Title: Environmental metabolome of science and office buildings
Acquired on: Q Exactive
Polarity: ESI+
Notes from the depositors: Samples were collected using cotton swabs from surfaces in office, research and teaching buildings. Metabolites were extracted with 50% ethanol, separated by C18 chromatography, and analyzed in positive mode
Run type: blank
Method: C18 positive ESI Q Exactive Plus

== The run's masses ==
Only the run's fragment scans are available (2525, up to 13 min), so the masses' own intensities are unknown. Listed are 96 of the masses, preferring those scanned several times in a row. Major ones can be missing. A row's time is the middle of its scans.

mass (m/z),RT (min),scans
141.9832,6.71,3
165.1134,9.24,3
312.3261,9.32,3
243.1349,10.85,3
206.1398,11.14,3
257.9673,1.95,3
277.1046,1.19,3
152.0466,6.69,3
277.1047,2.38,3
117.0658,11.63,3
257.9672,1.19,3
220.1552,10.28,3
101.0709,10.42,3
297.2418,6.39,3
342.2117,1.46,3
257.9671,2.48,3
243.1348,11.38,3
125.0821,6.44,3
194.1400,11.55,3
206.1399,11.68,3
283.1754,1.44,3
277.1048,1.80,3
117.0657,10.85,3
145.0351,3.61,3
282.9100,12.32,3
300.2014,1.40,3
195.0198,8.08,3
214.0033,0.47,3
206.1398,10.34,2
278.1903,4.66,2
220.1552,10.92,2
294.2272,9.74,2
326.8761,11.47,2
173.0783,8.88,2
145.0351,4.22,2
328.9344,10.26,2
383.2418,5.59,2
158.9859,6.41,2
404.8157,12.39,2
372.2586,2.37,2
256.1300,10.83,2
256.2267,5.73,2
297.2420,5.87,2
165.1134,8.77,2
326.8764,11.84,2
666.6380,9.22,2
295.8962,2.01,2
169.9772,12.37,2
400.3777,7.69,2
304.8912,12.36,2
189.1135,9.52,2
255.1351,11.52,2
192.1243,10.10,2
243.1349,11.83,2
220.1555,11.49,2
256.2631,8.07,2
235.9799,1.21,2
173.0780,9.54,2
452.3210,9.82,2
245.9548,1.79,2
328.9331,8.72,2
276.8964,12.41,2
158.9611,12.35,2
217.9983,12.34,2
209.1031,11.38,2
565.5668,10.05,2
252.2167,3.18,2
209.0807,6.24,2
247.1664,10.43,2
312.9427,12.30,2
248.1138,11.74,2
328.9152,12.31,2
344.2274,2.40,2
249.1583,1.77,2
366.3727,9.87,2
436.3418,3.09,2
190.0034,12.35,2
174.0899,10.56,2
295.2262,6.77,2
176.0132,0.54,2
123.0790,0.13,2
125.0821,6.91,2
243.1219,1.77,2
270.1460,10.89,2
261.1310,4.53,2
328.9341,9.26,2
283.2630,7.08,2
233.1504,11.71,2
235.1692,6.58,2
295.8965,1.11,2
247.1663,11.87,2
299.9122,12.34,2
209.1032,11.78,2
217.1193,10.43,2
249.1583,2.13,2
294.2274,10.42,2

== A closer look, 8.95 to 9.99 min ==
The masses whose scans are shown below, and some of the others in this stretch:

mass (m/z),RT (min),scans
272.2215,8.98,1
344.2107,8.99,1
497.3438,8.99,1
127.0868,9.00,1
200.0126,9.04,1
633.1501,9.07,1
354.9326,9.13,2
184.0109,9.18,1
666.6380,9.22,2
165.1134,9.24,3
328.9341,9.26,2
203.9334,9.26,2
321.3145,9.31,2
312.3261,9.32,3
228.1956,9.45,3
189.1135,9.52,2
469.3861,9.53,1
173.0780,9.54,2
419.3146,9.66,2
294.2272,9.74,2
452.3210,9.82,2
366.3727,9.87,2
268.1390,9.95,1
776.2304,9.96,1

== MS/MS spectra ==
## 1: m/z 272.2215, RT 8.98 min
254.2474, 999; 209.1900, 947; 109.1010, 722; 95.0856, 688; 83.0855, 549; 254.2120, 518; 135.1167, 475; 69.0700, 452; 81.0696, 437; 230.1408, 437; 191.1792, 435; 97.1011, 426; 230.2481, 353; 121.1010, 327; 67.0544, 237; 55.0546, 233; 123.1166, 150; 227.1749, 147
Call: Mass differences fit H2O to 254.2120. Fragments with one fitting formula: 123.1166 C9H15+, 109.1010 C8H13+, 97.1011 C7H13+, 95.0856 C7H11+, 83.0855 C6H11+, 81.0696 C6H9+, 69.0700 C5H9+, 67.0544 C5H7+, 55.0546 C4H7+.

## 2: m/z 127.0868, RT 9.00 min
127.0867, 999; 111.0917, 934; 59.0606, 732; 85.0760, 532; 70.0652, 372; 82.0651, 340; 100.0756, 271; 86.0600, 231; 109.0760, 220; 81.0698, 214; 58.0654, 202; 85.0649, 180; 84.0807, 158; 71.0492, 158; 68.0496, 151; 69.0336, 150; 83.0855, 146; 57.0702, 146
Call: Likely formula C6H10N2O ([M+H]+, ion C6H11N2O+). Confidence 0.80.
Peak formulas, by exact mass:
127.0867 = C6H11N2O+ (precursor)
109.0760 = C6H9N2+ loss of H2O
100.0756 = C5H10NO+ loss of HCN
86.0600 = C4H8NO+ loss of C2H3N
85.0760 = C4H9N2+ loss of C2H2O
85.0649 = C5H9O+ loss of CH2N2
84.0807 = C5H10N+ loss of HNCO
82.0651 = C5H8N+ loss of CH3NO
71.0492 = C4H7O+ loss of C2H4N2
70.0652 = C4H8N+ loss of C2H3NO
69.0336 = C4H5O+ loss of C2H6N2
68.0496 = C4H6N+ loss of C2H5NO
59.0606 = C2H7N2+ loss of C4H4O
58.0654 = C3H8N+ loss of C3H3NO
57.0702 = C4H9+ loss of C2H2N2O

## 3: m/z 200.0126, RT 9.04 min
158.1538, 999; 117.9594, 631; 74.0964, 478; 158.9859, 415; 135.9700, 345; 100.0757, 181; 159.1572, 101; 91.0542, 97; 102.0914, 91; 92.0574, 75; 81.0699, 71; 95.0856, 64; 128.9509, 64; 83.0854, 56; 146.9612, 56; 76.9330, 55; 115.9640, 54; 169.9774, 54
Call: Fragments with one fitting formula: 91.0542 C7H7+.

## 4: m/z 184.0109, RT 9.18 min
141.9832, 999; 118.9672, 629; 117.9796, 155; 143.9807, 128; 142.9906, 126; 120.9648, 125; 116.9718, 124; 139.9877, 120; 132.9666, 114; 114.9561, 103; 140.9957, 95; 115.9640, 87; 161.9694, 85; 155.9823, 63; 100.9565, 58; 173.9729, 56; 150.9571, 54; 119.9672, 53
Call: Reads as inorganic or metal-containing ion. Confidence 0.80.

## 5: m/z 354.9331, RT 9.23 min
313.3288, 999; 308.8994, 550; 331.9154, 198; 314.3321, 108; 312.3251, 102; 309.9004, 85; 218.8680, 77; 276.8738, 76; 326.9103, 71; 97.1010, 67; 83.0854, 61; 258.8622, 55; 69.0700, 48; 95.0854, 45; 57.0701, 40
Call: Fragments with one fitting formula: 97.1010 C7H13+, 83.0854 C6H11+.

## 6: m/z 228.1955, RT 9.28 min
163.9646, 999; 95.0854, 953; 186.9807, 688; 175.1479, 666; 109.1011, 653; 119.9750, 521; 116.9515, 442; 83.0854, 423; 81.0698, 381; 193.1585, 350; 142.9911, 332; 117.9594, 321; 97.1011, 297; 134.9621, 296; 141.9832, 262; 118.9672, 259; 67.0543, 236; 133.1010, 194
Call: Composition C13H26NO2+; not identified further. Confidence 0.99.
Peak formulas, by exact mass:
193.1585 = C13H21O+ loss of H2O + NH3
175.1479 = C13H19+ loss of 2 H2O + NH3
133.1010 = C10H13+
109.1011 = C8H13+
97.1011 = C7H13+
95.0854 = C7H11+
83.0854 = C6H11+
81.0698 = C6H9+
67.0543 = C5H7+

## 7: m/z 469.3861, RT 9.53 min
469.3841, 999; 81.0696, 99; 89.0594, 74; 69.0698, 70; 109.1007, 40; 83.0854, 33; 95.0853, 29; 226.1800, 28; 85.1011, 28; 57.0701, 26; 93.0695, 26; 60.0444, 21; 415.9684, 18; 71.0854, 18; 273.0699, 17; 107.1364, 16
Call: Likely formula C26H54O5 ([M+Na]+, ion C26H54NaO5+). Another ion of the same compound would help confirm this. Confidence 0.80.
Peak formulas, by exact mass:
469.3841 = C26H54NaO5+ (precursor)
109.1007 = C8H13+
95.0853 = C7H11+
93.0695 = C7H9+
85.1011 = C6H13+
83.0854 = C6H11+
81.0696 = C6H9+
71.0854 = C5H11+
69.0698 = C5H9+
57.0701 = C4H9+

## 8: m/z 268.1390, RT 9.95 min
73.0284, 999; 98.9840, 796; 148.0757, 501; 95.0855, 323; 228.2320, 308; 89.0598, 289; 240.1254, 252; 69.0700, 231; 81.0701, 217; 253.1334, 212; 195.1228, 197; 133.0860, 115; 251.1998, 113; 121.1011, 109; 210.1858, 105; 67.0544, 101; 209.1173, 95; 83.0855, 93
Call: Ion formula probably C10H22NO7+. This spectrum alone may not be enough to confirm it. Confidence 0.82.
Peak formulas, by exact mass:
195.1228 = C8H19O5+ loss of C2H3NO2
133.0860 = C6H13O3+
121.1011 = C9H13+
95.0855 = C7H11+
89.0598 = C4H9O2+
83.0855 = C6H11+
81.0701 = C6H9+
73.0284 = C3H5O2+
69.0700 = C5H9+
67.0544 = C5H7+

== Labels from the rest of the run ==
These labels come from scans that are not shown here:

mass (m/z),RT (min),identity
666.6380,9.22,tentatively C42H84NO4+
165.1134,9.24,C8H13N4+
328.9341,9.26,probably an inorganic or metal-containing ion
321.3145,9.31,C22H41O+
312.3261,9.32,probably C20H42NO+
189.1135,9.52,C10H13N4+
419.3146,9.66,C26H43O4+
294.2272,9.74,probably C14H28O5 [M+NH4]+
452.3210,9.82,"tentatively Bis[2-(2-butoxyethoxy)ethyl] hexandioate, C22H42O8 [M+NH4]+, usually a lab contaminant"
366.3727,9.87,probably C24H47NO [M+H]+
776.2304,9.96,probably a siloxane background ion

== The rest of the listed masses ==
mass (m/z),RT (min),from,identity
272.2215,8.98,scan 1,unknown
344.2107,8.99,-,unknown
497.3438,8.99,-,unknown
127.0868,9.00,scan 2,probably C6H10N2O [M+H]+
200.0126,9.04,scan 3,unknown
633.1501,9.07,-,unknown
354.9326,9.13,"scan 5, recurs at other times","unknown (perhaps background, or a peak's tail)"
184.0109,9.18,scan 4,probably an inorganic or metal-containing ion
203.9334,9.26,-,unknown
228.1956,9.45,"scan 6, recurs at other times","C13H26NO2+ (perhaps background, or a peak's tail)"
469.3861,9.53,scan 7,probably C26H54O5 [M+Na]+
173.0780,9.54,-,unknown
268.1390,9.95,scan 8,tentatively C10H22NO7+